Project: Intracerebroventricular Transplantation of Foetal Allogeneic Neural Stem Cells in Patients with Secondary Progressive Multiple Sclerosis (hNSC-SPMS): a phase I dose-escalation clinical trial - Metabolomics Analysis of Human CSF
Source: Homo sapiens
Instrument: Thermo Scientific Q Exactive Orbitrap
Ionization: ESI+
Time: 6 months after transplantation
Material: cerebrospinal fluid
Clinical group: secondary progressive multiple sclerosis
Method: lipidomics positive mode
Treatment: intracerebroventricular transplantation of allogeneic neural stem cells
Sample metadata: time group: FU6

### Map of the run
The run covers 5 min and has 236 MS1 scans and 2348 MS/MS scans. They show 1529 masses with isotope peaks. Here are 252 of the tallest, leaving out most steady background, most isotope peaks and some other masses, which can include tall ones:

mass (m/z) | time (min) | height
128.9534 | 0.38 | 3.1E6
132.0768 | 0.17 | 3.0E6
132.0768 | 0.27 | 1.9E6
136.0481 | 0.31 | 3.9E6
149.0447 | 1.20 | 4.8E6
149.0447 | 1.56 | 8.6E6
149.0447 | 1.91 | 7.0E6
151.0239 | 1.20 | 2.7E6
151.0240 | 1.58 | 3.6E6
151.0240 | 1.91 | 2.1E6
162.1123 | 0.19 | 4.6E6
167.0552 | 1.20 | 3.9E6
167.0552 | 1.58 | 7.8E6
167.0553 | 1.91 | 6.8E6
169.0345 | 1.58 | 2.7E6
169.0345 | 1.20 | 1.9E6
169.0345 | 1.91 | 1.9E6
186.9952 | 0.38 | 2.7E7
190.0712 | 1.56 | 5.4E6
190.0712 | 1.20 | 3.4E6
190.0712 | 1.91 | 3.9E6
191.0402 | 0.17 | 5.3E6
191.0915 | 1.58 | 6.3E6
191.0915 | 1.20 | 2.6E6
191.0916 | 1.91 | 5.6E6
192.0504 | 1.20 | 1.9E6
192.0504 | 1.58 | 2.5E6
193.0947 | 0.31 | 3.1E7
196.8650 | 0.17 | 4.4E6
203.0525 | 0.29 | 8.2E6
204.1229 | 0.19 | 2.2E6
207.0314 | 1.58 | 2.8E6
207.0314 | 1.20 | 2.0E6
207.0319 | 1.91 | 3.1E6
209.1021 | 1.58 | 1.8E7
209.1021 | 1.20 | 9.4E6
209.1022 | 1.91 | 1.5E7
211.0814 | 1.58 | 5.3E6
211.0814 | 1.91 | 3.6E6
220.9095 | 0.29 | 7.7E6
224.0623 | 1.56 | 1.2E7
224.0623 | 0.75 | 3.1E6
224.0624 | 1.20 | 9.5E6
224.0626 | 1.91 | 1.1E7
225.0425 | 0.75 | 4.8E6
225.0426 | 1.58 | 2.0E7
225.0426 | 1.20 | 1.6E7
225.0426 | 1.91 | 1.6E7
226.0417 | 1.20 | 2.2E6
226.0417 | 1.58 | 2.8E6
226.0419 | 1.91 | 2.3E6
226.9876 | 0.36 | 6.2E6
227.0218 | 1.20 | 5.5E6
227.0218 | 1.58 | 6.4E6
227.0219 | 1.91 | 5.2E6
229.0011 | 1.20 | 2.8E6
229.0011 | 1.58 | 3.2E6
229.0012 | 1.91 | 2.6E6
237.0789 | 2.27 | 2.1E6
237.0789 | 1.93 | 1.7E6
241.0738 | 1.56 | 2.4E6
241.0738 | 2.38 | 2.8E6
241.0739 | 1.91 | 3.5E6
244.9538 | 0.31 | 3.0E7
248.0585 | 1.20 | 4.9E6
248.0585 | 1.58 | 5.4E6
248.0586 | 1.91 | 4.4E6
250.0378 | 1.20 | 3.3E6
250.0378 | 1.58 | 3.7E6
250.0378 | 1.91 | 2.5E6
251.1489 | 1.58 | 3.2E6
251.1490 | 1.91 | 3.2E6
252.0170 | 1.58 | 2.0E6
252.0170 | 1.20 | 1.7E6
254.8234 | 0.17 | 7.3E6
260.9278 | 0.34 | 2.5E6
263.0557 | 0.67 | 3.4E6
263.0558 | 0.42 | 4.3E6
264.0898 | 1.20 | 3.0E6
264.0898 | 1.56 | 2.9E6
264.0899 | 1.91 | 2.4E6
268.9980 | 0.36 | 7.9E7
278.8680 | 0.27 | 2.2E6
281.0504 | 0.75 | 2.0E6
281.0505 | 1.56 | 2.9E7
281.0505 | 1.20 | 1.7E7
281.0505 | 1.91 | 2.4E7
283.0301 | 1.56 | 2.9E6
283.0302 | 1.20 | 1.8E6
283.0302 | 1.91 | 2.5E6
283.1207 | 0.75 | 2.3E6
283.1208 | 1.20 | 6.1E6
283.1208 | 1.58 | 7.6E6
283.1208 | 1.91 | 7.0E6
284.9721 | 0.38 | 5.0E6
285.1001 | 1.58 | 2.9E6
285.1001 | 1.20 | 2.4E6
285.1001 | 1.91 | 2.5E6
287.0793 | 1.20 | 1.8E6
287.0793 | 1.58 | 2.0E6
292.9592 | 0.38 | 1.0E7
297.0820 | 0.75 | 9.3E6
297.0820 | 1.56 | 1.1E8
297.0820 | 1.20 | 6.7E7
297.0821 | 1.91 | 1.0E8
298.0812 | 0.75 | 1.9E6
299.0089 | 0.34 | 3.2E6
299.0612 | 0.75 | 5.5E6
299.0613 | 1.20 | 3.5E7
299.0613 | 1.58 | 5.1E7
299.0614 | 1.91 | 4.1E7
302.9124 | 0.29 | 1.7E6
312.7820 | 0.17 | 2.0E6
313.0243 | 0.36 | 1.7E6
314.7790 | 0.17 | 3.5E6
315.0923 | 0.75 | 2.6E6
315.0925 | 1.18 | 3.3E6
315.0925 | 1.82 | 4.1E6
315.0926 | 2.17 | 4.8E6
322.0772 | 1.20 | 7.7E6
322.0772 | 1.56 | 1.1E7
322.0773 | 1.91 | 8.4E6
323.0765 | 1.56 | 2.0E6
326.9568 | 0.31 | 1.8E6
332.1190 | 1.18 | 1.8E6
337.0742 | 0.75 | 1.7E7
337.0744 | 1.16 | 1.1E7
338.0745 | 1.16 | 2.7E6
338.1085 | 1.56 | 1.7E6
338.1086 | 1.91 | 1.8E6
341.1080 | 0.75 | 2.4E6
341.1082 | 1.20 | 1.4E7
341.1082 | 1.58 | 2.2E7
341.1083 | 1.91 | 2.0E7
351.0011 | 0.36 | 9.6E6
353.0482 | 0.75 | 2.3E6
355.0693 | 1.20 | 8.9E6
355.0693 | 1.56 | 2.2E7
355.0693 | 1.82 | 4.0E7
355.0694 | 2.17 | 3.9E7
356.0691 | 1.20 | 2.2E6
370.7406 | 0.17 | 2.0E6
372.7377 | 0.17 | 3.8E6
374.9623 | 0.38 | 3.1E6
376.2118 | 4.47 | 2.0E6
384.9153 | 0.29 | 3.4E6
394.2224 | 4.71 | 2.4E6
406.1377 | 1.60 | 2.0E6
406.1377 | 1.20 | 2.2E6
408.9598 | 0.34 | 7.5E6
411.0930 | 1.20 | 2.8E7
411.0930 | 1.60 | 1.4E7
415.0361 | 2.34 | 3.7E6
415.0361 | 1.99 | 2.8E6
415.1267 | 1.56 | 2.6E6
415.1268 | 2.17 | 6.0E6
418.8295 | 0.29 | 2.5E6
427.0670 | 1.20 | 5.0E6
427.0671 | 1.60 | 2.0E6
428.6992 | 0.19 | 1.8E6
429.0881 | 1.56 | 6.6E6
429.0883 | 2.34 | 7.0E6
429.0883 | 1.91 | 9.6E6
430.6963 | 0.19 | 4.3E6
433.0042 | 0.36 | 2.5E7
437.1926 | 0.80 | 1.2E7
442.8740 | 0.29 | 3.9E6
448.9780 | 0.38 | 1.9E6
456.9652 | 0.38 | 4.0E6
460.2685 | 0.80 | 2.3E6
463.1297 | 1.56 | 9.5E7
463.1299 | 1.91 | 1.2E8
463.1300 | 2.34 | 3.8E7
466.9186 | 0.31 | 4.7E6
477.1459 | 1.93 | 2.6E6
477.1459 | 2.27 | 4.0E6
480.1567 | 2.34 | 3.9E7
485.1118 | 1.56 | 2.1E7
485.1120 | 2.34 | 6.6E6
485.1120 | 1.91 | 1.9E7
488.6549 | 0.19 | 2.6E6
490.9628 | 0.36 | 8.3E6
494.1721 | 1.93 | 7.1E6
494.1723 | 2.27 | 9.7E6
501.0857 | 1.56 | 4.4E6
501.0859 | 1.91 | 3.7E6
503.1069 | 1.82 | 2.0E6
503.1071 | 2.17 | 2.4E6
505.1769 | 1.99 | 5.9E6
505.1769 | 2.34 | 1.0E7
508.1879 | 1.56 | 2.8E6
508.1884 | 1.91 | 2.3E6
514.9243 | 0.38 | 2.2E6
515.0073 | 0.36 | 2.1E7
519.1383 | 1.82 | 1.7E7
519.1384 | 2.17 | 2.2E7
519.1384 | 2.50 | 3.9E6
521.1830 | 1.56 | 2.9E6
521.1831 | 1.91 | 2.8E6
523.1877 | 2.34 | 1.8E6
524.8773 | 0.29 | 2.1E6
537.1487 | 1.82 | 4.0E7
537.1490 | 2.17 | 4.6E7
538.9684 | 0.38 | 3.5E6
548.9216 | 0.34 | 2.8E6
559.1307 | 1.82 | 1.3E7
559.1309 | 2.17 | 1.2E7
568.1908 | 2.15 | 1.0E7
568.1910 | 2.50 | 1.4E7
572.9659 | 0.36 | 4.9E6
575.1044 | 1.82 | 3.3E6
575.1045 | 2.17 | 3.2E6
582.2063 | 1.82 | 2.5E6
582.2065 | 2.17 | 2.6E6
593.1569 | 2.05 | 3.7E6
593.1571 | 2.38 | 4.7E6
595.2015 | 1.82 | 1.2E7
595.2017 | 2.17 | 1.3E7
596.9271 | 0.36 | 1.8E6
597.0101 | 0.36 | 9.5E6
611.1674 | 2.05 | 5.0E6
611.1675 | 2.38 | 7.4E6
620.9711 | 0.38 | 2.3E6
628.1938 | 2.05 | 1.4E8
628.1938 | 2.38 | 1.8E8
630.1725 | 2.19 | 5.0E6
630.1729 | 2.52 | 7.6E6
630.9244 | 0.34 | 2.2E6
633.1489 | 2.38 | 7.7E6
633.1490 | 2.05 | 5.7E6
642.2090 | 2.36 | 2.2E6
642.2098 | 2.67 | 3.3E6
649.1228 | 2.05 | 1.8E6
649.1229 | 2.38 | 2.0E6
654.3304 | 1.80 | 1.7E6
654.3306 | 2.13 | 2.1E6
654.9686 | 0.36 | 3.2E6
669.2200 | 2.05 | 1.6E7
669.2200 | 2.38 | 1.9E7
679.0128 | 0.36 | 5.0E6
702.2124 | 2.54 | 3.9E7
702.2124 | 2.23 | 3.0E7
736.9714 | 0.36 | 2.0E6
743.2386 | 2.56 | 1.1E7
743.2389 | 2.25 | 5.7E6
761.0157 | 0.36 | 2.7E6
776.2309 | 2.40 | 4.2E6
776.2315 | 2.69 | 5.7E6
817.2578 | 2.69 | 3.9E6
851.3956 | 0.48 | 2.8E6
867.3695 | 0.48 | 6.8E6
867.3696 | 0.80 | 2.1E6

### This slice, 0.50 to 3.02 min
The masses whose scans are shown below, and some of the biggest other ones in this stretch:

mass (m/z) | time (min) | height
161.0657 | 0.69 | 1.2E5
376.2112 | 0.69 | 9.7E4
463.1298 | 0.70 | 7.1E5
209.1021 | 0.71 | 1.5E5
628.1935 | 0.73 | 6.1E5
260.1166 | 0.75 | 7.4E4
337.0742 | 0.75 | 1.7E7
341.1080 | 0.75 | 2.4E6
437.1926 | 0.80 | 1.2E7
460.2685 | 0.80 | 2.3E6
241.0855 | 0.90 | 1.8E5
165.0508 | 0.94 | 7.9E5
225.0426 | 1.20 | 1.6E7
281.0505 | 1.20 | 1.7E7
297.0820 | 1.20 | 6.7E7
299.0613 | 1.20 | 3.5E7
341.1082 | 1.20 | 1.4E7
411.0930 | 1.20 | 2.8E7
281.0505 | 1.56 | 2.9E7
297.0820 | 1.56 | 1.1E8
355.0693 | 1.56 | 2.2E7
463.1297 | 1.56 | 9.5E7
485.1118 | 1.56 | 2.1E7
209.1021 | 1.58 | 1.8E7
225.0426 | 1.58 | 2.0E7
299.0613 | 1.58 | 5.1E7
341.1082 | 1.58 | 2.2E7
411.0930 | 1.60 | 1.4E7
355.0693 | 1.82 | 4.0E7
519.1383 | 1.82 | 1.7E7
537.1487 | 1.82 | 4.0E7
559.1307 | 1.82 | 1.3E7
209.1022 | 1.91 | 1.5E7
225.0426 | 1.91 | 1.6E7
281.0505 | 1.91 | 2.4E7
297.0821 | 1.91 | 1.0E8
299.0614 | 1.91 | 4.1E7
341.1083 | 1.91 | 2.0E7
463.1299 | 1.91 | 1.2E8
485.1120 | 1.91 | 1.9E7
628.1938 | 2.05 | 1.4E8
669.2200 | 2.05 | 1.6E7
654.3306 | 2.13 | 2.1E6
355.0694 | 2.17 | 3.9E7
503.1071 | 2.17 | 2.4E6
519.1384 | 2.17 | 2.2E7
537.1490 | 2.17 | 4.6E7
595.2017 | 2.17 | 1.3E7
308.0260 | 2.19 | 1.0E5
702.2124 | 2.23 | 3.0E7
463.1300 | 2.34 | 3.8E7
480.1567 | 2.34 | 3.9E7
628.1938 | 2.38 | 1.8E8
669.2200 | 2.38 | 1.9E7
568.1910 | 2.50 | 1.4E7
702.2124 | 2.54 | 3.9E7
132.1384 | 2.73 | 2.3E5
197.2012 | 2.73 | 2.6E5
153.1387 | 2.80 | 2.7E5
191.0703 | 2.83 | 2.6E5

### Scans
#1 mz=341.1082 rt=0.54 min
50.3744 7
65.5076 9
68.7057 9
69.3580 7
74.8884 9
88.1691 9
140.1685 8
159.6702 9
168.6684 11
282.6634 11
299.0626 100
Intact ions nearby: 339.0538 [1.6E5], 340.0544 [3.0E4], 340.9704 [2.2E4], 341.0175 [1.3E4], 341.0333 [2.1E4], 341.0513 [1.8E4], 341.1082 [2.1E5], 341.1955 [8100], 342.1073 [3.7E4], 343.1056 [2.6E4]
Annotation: Ion formula probably C12H21O11+. (p = 0.54).
Assigned peaks: m/z 299.0626 C9H15O11+ loss of C3H6

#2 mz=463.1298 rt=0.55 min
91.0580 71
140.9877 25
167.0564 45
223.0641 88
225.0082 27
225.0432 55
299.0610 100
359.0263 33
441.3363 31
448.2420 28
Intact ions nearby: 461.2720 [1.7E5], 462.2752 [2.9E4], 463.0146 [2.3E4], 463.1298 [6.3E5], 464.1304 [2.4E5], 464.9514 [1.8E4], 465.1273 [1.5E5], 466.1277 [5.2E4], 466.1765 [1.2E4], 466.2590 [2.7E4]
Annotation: Likely siloxane background ion. (p = 0.90)

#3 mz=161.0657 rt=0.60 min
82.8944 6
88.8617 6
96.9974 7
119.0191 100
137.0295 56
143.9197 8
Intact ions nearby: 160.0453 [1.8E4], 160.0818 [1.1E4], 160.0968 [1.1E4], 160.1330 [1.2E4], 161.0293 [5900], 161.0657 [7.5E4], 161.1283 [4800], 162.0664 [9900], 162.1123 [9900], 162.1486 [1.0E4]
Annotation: Probably not a sample metabolite as such: magnesium adduct ion, MgC5H13O4+. (p = 0.81)

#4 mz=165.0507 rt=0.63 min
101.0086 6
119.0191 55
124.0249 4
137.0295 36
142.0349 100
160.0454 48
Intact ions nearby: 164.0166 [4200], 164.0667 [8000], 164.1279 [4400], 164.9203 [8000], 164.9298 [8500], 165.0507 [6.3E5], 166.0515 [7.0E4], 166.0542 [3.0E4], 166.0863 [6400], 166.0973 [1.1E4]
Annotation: Probably not a sample metabolite as such: magnesium adduct ion, MgC6H9N2O2+. (p = 0.94)

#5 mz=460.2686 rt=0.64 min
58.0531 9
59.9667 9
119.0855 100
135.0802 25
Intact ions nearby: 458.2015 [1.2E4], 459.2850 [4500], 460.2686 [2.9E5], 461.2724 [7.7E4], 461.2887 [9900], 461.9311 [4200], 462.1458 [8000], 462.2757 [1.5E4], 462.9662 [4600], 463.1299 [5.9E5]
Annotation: Ion formula probably C26H38NO6+. A better scan would help confirm this. (p = 0.80).
Assigned peaks: m/z 135.0802 C9H11O+; m/z 119.0855 C9H11+

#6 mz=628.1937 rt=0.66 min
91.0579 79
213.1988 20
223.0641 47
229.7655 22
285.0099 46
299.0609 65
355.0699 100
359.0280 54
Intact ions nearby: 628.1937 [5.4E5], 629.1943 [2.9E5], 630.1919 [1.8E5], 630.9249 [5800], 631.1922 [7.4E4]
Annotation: Likely siloxane background ion. (p = 0.95)

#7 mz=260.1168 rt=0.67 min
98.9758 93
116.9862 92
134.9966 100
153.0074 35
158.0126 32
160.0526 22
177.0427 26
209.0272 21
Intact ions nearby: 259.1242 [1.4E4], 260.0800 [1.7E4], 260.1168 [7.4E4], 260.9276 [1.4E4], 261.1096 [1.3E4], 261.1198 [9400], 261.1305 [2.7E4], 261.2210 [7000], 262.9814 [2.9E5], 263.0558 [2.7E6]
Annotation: Probably not a sample metabolite as such: calcium adduct ion, CaC10H22NO4+. (p = 0.93)

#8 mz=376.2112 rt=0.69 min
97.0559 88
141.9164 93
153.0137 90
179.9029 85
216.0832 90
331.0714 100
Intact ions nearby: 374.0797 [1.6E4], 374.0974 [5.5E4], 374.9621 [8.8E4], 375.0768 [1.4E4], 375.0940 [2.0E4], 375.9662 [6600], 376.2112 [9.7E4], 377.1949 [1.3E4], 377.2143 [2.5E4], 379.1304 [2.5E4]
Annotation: Composition C21H30NO5+; not identified further. A better scan would help confirm this. Some main peaks are unassigned, so the spectrum may be mixed.

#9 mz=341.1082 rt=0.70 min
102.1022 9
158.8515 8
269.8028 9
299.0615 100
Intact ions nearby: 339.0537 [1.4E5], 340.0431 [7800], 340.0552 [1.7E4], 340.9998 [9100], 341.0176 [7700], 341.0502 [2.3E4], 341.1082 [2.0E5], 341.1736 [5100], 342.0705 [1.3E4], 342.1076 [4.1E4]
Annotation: Ion formula probably C12H21O11+. A better scan would help confirm this. (p = 0.71).
Assigned peaks: m/z 299.0615 C9H15O11+ loss of C3H6

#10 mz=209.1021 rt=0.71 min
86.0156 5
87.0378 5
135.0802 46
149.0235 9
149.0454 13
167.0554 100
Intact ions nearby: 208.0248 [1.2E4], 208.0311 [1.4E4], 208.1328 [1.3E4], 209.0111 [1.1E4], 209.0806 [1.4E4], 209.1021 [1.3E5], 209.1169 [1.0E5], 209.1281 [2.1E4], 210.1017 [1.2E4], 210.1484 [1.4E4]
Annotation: Ion formula probably C8H17O6+. (p = 0.56) The spectrum may be mixed.
Assigned peaks: m/z 167.0554 C5H11O6+ loss of C3H6; m/z 149.0454 C5H9O5+ loss of C3H8O
Candidates for C8H16O6 [M+H]+, with the chance of each: propan-2-yl (2S,3R,4R)-2,3,4,5-tetrahydroxypentanoate, CC(C)OC(=O)C(O)C(O)C(O)CO 0.19; not listed 0.81

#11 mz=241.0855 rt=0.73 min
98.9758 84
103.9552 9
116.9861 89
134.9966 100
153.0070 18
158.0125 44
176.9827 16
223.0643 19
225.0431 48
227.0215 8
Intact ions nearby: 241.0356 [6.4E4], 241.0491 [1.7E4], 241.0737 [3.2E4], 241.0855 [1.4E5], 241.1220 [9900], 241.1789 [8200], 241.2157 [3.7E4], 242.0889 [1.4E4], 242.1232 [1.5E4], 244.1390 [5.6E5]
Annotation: Probably not a sample metabolite as such: calcium adduct ion, CaC9H17N2O3+. (p = 0.76) The spectrum may be mixed.

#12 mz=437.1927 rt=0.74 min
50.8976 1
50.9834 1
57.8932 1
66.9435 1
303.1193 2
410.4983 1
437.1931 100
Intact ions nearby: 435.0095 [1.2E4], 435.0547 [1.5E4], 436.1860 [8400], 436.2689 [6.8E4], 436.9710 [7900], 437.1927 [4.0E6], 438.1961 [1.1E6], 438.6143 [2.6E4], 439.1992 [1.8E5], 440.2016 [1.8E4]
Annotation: Ion formula probably C24H30NaO6+. A better scan would help confirm this.

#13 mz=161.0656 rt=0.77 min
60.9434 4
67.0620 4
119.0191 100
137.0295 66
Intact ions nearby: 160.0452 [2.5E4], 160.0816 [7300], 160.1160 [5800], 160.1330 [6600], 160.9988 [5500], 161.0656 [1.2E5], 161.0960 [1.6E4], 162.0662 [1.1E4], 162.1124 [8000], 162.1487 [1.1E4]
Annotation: Probably not a sample metabolite as such: magnesium adduct ion, MgC5H13O4+. A better scan would help confirm this. (p = 0.79)

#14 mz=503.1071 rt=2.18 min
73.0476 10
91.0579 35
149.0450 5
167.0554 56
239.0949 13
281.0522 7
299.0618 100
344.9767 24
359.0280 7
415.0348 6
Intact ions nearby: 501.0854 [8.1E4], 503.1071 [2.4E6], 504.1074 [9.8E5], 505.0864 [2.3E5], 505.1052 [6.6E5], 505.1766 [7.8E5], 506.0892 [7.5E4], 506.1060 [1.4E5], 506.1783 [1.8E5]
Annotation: Likely siloxane background ion. (p = 0.95)

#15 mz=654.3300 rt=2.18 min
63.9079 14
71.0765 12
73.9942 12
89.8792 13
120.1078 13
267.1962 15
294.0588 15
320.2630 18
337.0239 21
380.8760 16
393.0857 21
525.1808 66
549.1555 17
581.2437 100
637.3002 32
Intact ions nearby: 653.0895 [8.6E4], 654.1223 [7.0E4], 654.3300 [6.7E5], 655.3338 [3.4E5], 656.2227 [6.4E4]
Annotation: Ion formula probably C33H54NO8P2+. (p = 0.58).
Assigned peaks: m/z 581.2437 C29H43O8P2+ loss of C4H11N; m/z 525.1808 C25H35O8P2+ loss of C8H19N; m/z 393.0857 C15H23O8P2+; m/z 337.0239 C11H15O8P2+; m/z 267.1962 C16H27O3+
Candidates for C33H50O8P2 [M+NH4]+, with the chance of each: CC(C)(C)c1ccc(OP2(=O)OCC3(CO2)COP(=O)(Oc2ccc(C(C)(C)C)cc2C(C)(C)C)OC3)c(C(C)(C)C)c1 0.32; not listed 0.68

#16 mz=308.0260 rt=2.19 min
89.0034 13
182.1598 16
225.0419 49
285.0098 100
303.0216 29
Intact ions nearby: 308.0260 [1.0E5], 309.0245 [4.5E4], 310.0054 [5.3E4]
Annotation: Likely siloxane background ion. (p = 0.95)

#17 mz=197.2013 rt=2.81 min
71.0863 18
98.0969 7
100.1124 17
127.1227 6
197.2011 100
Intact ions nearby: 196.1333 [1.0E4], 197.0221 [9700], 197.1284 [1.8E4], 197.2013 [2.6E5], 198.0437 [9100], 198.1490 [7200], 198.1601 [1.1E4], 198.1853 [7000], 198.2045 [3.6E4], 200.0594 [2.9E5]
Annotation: Composition C12H25N2+; not identified further. (p = 0.99).
Assigned peaks: m/z 197.2011 C12H25N2+ (precursor); m/z 127.1227 C7H15N2+ loss of C5H10; m/z 100.1124 C6H14N+ loss of C6H11N; m/z 98.0969 C6H12N+ loss of C6H13N; m/z 71.0863 C5H11+ loss of C7H14N2

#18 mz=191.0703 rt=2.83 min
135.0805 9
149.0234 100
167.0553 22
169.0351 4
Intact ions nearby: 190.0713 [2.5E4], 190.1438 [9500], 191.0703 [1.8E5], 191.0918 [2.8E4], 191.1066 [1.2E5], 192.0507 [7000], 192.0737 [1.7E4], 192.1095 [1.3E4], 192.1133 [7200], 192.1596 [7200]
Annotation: Composition C11H11O3+; not identified further. (p = 0.99).
Assigned peaks: m/z 149.0234 C8H5O3+ loss of C3H6; m/z 135.0805 C9H11O+ loss of C2O2
Candidates for C11H12O4 [M+H-H2O]+, with the chance of each: 2-propoxycarbonylbenzoic acid, CCCOC(=O)c1ccccc1C(=O)O 0.40; not listed 0.60

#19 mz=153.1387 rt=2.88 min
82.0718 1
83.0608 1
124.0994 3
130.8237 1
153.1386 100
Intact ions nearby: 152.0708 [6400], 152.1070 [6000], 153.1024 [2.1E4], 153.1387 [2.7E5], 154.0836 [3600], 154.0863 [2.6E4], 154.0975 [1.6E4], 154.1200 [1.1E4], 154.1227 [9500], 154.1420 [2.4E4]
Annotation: Composition C9H17N2+; not identified further. (p = 0.97).
Assigned peaks: m/z 153.1386 C9H17N2+ (precursor); m/z 83.0608 C4H7N2+ loss of C5H10

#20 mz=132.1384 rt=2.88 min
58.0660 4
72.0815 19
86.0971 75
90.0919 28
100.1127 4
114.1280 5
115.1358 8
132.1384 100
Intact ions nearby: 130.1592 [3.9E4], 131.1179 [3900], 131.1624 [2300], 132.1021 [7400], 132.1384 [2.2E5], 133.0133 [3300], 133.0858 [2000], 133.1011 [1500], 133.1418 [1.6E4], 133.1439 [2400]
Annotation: Composition C7H18NO+; not identified further. (p = 1.00). Likely class: Organonitrogen compounds.
Assigned peaks: m/z 132.1384 C7H18NO+ (precursor); m/z 114.1280 C7H16N+ loss of H2O; m/z 100.1127 C6H14N+ loss of CH4O; m/z 90.0919 C4H12NO+ loss of C3H6; m/z 86.0971 C5H12N+ loss of C2H6O; m/z 72.0815 C4H10N+ loss of C3H8O; m/z 58.0660 C3H8N+ loss of C4H10O

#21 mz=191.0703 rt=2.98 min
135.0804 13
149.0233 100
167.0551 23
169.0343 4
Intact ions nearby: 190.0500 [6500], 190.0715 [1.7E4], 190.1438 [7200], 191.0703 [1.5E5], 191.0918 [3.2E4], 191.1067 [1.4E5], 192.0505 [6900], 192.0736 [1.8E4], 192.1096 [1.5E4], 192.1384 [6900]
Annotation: Composition C11H11O3+; not identified further. (p = 0.99).
Assigned peaks: m/z 149.0233 C8H5O3+ loss of C3H6; m/z 135.0804 C9H11O+ loss of C2O2
Candidates for C11H12O4 [M+H-H2O]+, with the chance of each: 2-propoxycarbonylbenzoic acid, CCCOC(=O)c1ccccc1C(=O)O 0.40; not listed 0.60

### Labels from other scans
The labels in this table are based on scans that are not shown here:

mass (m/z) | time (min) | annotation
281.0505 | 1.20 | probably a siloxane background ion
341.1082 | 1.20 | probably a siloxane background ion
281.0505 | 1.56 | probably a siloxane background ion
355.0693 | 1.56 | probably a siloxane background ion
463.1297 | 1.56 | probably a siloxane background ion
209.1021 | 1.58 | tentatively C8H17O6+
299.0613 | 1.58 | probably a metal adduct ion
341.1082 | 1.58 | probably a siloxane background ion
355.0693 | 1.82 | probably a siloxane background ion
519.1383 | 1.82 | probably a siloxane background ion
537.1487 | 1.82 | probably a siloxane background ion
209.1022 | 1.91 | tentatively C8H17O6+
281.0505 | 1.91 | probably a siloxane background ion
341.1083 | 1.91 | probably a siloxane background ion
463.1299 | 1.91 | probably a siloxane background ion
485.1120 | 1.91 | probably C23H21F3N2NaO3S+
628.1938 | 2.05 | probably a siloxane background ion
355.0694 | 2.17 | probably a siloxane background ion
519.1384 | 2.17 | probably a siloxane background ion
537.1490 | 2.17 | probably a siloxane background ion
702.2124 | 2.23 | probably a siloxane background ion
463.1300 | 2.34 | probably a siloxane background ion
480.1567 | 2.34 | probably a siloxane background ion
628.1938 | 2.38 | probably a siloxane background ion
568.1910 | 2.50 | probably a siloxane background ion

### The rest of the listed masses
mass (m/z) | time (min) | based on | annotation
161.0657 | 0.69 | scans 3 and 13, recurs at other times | probably a magnesium adduct ion (perhaps background, or a peak's tail)
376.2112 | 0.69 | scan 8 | probably C21H30NO5+ (the spectrum may be mixed)
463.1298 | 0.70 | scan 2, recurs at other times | probably a siloxane background ion (perhaps background, or a peak's tail)
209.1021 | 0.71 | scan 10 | tentatively C8H17O6+ (the spectrum may be mixed)
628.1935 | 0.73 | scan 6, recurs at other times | probably a siloxane background ion (perhaps background, or a peak's tail)
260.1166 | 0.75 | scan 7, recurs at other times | probably a calcium adduct ion (perhaps background, or a peak's tail)
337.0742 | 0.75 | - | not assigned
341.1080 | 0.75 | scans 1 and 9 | tentatively C12H21O11+
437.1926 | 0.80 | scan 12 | tentatively C24H30NaO6+
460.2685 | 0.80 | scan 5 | tentatively C26H38NO6+
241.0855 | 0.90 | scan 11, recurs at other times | probably a calcium adduct ion (perhaps background, or a peak's tail)
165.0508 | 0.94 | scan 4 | probably a magnesium adduct ion
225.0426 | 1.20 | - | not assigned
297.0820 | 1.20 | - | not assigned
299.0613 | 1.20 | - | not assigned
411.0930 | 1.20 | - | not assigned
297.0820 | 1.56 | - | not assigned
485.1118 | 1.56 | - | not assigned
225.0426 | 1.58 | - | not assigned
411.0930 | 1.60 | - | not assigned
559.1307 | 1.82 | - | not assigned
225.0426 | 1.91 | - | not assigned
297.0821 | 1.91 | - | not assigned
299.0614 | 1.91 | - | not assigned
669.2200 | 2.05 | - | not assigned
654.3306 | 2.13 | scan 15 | tentatively C33H54NO8P2+
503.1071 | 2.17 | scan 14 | probably a siloxane background ion
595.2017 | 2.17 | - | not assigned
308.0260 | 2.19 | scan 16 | probably a siloxane background ion
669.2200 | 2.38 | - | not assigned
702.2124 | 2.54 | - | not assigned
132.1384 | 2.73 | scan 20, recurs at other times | C7H18NO+ (perhaps background, or a peak's tail)
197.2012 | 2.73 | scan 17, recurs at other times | C12H25N2+ (perhaps background, or a peak's tail)
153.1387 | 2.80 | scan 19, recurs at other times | C9H17N2+ (perhaps background, or a peak's tail)
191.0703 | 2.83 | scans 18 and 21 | C11H11O3+